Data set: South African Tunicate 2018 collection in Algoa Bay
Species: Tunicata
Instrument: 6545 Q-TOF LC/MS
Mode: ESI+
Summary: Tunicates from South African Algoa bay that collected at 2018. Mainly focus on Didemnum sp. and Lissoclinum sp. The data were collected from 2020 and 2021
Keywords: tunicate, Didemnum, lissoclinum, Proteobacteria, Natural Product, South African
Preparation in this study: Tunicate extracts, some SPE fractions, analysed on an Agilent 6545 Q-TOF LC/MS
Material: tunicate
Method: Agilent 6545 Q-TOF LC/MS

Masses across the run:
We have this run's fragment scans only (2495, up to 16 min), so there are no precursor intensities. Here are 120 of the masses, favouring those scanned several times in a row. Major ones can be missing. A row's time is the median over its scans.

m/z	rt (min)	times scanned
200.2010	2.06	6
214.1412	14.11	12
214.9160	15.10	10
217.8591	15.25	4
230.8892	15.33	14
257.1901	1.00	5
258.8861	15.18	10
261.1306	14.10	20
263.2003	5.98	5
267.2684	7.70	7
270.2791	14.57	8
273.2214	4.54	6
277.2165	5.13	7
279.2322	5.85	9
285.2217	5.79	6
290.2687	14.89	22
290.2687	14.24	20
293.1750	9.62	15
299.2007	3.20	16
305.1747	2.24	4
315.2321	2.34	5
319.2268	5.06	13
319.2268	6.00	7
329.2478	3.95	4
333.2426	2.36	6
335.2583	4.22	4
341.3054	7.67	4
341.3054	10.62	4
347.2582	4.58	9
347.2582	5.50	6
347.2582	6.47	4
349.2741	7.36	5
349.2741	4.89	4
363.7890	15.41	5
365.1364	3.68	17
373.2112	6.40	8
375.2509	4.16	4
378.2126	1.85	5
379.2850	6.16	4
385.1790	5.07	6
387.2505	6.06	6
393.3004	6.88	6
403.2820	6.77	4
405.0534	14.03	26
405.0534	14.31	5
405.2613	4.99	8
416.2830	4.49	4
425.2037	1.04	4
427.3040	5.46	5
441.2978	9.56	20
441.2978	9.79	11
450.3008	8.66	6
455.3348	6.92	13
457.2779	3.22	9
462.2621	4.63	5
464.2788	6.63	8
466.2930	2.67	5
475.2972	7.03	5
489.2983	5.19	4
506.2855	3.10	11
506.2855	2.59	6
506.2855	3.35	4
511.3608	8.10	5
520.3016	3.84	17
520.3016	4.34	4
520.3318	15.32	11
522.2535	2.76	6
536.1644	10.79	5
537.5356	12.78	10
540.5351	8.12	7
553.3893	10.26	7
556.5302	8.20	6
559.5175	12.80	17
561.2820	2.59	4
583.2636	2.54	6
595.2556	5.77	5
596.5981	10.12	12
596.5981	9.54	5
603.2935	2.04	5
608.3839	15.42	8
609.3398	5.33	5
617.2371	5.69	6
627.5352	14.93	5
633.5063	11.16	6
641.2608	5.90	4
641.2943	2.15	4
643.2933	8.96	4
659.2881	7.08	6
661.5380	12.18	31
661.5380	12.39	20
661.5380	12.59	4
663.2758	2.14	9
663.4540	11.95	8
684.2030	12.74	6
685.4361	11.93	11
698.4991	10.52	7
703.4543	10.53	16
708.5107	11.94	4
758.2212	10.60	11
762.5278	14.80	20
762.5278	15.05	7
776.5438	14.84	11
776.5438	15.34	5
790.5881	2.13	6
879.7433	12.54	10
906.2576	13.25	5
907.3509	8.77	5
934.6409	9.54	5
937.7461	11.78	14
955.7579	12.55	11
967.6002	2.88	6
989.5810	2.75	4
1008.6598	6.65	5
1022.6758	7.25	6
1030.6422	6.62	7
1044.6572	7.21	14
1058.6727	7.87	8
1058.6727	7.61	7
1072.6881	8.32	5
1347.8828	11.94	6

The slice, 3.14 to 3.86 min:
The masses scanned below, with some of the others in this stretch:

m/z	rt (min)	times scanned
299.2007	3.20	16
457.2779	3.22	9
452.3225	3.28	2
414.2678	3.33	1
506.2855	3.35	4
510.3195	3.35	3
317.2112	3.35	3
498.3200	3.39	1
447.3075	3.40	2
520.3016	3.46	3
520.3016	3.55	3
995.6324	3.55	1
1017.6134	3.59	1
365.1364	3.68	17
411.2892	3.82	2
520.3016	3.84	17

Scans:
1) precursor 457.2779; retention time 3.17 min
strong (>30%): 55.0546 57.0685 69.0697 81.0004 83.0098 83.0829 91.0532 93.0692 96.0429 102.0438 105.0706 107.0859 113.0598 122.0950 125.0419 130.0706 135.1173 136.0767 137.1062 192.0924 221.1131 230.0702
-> [M+Na]+ of C22H42O8, probably Bis[2-(2-butoxyethoxy)ethyl] hexandioate, CCCCOCCOCCOC(=O)CCCCC(=O)OCCOCCOCCCC. This scan alone may not settle the call.
Candidates for C22H42O8 [M+Na]+, with the chance of each: Bis[2-(2-butoxyethoxy)ethyl] hexandioate, CCCCOCCOCCOC(=O)CCCCC(=O)OCCOCCOCCCC: 76% | none of these: 24%
Annotated peaks: 55.0546 C4H7+ | 69.0697 C5H9+ | 83.0098 C2H4NaO2+ | 91.0532 C7H7+ | 93.0692 C7H9+ | 105.0706 C8H9+ | 107.0859 C8H11+ | 113.0598 C6H9O2+ | 135.1173 C10H15+ | 192.0924 C15H12+•

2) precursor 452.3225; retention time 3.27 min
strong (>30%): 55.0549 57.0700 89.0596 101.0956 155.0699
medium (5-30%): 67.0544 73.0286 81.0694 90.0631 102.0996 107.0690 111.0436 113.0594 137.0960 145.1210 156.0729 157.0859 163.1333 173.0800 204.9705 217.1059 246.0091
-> Comes out with scan 1, and together they fit one molecule, C22H42O8, as [M+Na]+ there and [M+NH4]+ here. Tentatively Bis[2-(2-butoxyethoxy)ethyl] hexandioate, CCCCOCCOCCOC(=O)CCCCC(=O)OCCOCCOCCCC or a related isomer (C22H42O8, [M+NH4]+).
Candidates for C22H42O8 [M+NH4]+, with the chance of each: Bis[2-(2-butoxyethoxy)ethyl] hexandioate, CCCCOCCOCCOC(=O)CCCCC(=O)OCCOCCOCCCC: 43% | none of these: 57%
Annotated peaks: 55.0549 C4H7+ | 57.0700 C4H9+ | 67.0544 C5H7+ | 73.0286 C3H5O2+ | 81.0694 C6H9+ | 89.0596 C4H9O2+ | 101.0956 C6H13O+ | 111.0436 C6H7O2+ | 113.0594 C6H9O2+ | 137.0960 C9H13O+ | 155.0699 C8H11O3+ | 157.0859 C8H13O3+ | 163.1333 C8H19O3+ | 173.0800 C8H13O4+ | 217.1059 C10H17O5+

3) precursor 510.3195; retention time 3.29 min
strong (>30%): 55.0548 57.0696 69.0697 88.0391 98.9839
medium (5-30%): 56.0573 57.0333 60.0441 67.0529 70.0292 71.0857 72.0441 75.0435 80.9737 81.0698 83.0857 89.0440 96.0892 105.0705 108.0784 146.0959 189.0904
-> A weak lead: LPS O-18:1, C24H48NO8P, [M+H]+. This scan alone may not settle the call.
Annotated peaks: 55.0548 C4H7+ | 57.0333 C3H5O+ | 57.0696 C4H9+ | 60.0441 C2H6NO+ | 69.0697 C5H9+ | 70.0292 C3H4NO+ | 71.0857 C5H11+ | 72.0441 C3H6NO+ | 75.0435 C3H7O2+ | 80.9737 H2O3P+ | 81.0698 C6H9+ | 83.0857 C6H11+ | 88.0391 C3H6NO2+ | 98.9839 H4O4P+ | 105.0705 C8H9+ | 146.0959 C10H12N+ | 189.0904 C12H13O2+

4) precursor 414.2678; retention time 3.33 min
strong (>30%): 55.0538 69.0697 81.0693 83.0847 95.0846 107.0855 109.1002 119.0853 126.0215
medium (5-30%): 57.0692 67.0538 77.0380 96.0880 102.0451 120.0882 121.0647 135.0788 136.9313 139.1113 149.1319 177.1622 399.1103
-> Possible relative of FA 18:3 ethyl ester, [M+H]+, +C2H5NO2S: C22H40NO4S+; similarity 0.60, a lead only. By mass alone: 149.1319 C11H17+, 119.0853 C9H11+, 107.0855 C8H11+, 95.0846 C7H11+, 83.0847 C6H11+, 81.0693 C6H9+, 77.0380 C6H5+, 69.0697 C5H9+, 67.0538 C5H7+, 57.0692 C4H9+, 55.0538 C4H7+.

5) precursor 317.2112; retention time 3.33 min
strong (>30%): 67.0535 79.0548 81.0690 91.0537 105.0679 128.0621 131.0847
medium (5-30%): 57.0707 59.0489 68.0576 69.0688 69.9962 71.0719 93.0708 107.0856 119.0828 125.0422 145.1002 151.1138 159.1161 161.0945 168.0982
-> Ion formula C20H29O3+; adduct and structure open.
Annotated peaks: 57.0707 C4H9+ | 59.0489 C3H7O+ | 67.0535 C5H7+ | 69.0688 C5H9+ | 79.0548 C6H7+ | 81.0690 C6H9+ | 91.0537 C7H7+ | 93.0708 C7H9+ | 107.0856 C8H11+ | 128.0621 C10H8+• | 131.0847 C10H11+ | 145.1002 C11H13+ | 159.1161 C12H15+

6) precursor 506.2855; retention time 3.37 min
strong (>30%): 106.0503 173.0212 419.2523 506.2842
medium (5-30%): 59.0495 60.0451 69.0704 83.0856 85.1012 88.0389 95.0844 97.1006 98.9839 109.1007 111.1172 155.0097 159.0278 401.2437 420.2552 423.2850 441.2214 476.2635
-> Tentative formulas, best first: C22H46NNaO8P+ 0.21. By mass alone: 111.1172 C8H15+, 109.1007 C8H13+, 106.0503 C3H8NO3+, 97.1006 C7H13+, 88.0389 C3H6NO2+, 85.1012 C6H13+, 83.0856 C6H11+, 69.0704 C5H9+, 60.0451 C2H6NO+, 59.0495 C3H7O+.

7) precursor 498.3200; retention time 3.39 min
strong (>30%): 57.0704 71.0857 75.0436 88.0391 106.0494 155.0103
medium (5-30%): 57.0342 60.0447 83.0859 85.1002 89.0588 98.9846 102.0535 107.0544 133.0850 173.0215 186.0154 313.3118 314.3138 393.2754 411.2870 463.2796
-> A weak lead: LPS O-17:0, C23H48NO8P, [M+H]+.
Annotated peaks: 57.0342 C3H5O+ | 57.0704 C4H9+ | 60.0447 C2H6NO+ | 71.0857 C5H11+ | 75.0436 C3H7O2+ | 83.0859 C6H11+ | 85.1002 C6H13+ | 88.0391 C3H6NO2+ | 89.0588 C4H9O2+ | 98.9846 H4O4P+ | 106.0494 C3H8NO3+ | 133.0850 C6H13O3+ | 155.0103 C3H8O5P+ | 173.0215 C3H10O6P+ | 186.0154 C3H9NO6P+ | 393.2754 C20H42O5P+ | 411.2870 C20H44O6P+ | 463.2796 C23H44O7P+

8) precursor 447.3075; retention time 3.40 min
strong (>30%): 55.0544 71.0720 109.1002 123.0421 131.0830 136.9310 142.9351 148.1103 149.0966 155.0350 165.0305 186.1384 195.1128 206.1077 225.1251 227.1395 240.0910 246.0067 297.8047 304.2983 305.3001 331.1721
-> By mass alone: 149.0966 C10H13O+, 55.0544 C4H7+.

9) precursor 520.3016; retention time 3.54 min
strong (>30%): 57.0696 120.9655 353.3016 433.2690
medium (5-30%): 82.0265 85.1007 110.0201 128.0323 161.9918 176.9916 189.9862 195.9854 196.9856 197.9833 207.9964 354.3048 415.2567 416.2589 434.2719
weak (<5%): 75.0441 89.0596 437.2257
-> Ion formula C23H48NNaO8P+; adduct and structure open. This scan alone may not settle the call.
Annotated peaks: 57.0696 C4H9+ | 75.0441 C3H7O2+ | 82.0265 C2H5NNaO+ | 85.1007 C6H13+ | 89.0596 C4H9O2+ | 128.0323 C3H7NNaO3+ | 161.9918 C2H6NNaO4P+ | 176.9916 C3H7NaO5P+ | 353.3016 C20H42NaO3+ | 415.2567 C20H41NaO5P+ | 437.2257 C18H39NaO8P+

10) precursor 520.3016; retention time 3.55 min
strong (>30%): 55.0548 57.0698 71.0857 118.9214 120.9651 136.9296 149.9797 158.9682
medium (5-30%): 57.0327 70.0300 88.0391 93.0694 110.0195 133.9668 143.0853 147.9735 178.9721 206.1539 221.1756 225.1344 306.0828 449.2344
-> Ion formula C23H48NNaO8P+; adduct and structure open. Class: Glycerophospholipids. This scan alone may not settle the call.
Annotated peaks: 55.0548 C4H7+ | 57.0327 C3H5O+ | 57.0698 C4H9+ | 71.0857 C5H11+ | 88.0391 C3H6NO2+ | 93.0694 C7H9+ | 143.0853 C11H11+ | 178.9721 C2H5NaO6P+ | 206.1539 C13H20NO+ | 221.1756 C11H25O4+

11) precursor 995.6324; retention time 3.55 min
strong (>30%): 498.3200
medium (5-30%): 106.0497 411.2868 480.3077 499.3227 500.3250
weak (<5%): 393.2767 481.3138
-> Ion formula probably C46H97N2O16P2+. Another ion of the same compound would help confirm this.
Annotated peaks: 106.0497 C3H8NO3+ | 480.3077 C23H47NO7P+

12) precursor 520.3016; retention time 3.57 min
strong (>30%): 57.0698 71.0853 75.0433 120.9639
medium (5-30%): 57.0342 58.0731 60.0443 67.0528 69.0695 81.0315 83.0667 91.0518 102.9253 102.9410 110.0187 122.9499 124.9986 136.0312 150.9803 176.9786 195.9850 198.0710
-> Ion formula C23H48NNaO8P+; adduct and structure open. This scan alone may not settle the call.

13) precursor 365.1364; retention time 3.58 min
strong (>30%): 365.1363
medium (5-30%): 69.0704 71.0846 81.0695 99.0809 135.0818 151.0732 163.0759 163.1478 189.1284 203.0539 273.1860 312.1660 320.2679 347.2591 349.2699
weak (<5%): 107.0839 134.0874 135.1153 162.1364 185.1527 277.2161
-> Ion formula probably C20H22NaO5+. This scan alone may not settle the call.

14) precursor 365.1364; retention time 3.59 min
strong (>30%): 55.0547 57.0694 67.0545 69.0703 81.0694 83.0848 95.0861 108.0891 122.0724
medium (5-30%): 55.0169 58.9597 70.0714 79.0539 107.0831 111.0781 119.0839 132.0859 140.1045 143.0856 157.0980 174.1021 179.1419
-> Ion formula probably C20H22NaO5+. This scan alone may not settle the call.
Annotated peaks: 55.0169 C3H3O+ | 55.0547 C4H7+ | 57.0694 C4H9+ | 67.0545 C5H7+ | 69.0703 C5H9+ | 79.0539 C6H7+ | 81.0694 C6H9+ | 83.0848 C6H11+ | 95.0861 C7H11+ | 111.0781 C5H12NaO+ | 122.0724 C8H10O+• | 143.0856 C11H11+

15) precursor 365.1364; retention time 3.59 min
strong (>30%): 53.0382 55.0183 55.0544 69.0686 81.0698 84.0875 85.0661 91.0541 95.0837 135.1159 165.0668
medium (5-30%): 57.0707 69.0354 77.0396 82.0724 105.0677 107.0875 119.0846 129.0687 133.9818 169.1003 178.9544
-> Ion formula probably C20H22NaO5+. This scan alone may not settle the call.
Annotated peaks: 53.0382 C4H5+ | 55.0183 C3H3O+ | 55.0544 C4H7+ | 57.0707 C4H9+ | 81.0698 C6H9+ | 91.0541 C7H7+ | 119.0846 C9H11+ | 135.1159 C10H15+ | 169.1003 C13H13+

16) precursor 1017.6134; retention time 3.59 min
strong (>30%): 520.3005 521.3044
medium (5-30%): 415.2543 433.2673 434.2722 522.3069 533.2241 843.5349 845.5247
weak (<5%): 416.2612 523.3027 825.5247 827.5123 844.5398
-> Ion formula C46H96N2NaO16P2+; adduct and structure open. Another ion of the same compound would help confirm this. Much of the strong signal is not assigned to this ion.

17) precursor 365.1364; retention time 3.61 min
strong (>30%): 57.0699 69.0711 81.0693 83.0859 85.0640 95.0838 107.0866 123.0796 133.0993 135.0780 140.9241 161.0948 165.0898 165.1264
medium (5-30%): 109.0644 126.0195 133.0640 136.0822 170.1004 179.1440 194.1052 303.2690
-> Ion formula probably C20H22NaO5+. This scan alone may not settle the call.
Annotated peaks: 57.0699 C4H9+ | 81.0693 C6H9+ | 83.0859 C6H11+ | 85.0640 C5H9O+ | 109.0644 C7H9O+ | 123.0796 C8H11O+ | 133.0640 C9H9O+ | 135.0780 C7H12NaO+ | 165.1264 C11H17O+

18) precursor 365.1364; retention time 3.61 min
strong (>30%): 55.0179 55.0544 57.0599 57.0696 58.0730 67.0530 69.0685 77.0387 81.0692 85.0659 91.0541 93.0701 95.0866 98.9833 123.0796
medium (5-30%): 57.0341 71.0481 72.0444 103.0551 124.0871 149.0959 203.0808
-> Ion formula probably C20H22NaO5+. This scan alone may not settle the call.
Annotated peaks: 55.0179 C3H3O+ | 55.0544 C4H7+ | 57.0341 C3H5O+ | 57.0696 C4H9+ | 71.0481 C4H7O+ | 77.0387 C6H5+ | 81.0692 C6H9+ | 91.0541 C7H7+ | 93.0701 C7H9+ | 103.0551 C8H7+ | 123.0796 C8H11O+ | 149.0959 C10H13O+

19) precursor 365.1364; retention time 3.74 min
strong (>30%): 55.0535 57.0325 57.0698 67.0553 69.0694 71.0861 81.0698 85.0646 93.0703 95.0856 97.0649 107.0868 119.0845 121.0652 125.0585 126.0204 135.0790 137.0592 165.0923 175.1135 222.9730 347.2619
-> Ion formula probably C20H22NaO5+. This scan alone may not settle the call.
Annotated peaks: 55.0535 C4H7+ | 57.0698 C4H9+ | 69.0694 C5H9+ | 71.0861 C5H11+ | 81.0698 C6H9+ | 85.0646 C5H9O+ | 93.0703 C7H9+ | 95.0856 C7H11+ | 97.0649 C6H9O+ | 119.0845 C9H11+ | 121.0652 C8H9O+ | 137.0592 C8H9O2+

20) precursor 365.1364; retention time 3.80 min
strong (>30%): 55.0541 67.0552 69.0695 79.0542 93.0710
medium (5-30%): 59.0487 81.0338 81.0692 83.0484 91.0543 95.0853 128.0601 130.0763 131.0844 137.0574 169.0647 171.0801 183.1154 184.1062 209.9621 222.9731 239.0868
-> Ion formula probably C20H22NaO5+. This scan alone may not settle the call.
Annotated peaks: 55.0541 C4H7+ | 59.0487 C3H7O+ | 69.0695 C5H9+ | 79.0542 C6H7+ | 81.0338 C5H5O+ | 81.0692 C6H9+ | 83.0484 C5H7O+ | 91.0543 C7H7+ | 95.0853 C7H11+ | 137.0574 C6H10NaO2+ | 169.0647 C12H9O+ | 171.0801 C12H11O+

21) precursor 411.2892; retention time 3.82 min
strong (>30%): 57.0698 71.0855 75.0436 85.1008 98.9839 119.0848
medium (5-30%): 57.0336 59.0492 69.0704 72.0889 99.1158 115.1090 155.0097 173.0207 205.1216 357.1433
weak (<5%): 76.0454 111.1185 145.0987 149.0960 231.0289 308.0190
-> By mass alone: 119.0848 C9H11+, 85.1008 C6H13+, 75.0436 C3H7O2+, 71.0855 C5H11+, 69.0704 C5H9+, 59.0492 C3H7O+, 57.0698 C4H9+, 57.0336 C3H5O+.

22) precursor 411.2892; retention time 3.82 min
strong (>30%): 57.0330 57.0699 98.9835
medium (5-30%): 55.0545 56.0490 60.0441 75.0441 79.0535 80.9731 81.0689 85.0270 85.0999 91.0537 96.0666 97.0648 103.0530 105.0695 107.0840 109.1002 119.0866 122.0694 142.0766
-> By mass alone: 109.1002 C8H13+, 105.0695 C8H9+, 97.0648 C6H9O+, 91.0537 C7H7+, 81.0689 C6H9+, 79.0535 C6H7+, 75.0441 C3H7O2+, 60.0441 C2H6NO+, 57.0699 C4H9+, 57.0330 C3H5O+, 56.0490 C3H6N+, 55.0545 C4H7+.

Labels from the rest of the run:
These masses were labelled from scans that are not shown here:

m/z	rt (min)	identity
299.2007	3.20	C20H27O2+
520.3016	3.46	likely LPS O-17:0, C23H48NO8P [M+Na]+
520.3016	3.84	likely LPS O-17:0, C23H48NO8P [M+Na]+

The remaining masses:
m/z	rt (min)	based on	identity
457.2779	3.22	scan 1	likely Bis[2-(2-butoxyethoxy)ethyl] hexandioate, C22H42O8 [M+Na]+, usually a lab contaminant
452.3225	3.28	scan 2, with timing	probably [M+NH4]+ of the molecule that gives 457.2779 (likely Bis[2-(2-butoxyethoxy)ethyl] hexandioate), usually a lab contaminant
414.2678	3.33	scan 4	unlabelled
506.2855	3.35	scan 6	unlabelled
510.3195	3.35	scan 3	tentatively LPS O-18:1, C24H48NO8P [M+H]+
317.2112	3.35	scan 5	C20H29O3+
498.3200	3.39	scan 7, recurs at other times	tentatively LPS O-17:0, C23H48NO8P [M+H]+ (perhaps background, or a peak's tail)
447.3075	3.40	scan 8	unlabelled
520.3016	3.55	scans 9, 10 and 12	probably C23H48NNaO8P+
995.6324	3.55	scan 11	tentatively C46H97N2O16P2+
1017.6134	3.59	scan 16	probably C46H96N2NaO16P2+ (the spectrum may be mixed)
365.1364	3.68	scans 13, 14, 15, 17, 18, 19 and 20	tentatively C20H22NaO5+
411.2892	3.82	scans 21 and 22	unlabelled

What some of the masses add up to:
- At 3.22 min, 2 masses probably come from one molecule, likely Bis[2-(2-butoxyethoxy)ethyl] hexandioate (C22H42O8), usually a lab contaminant: 457.2779 [M+Na]+ and 452.3225 [M+NH4]+.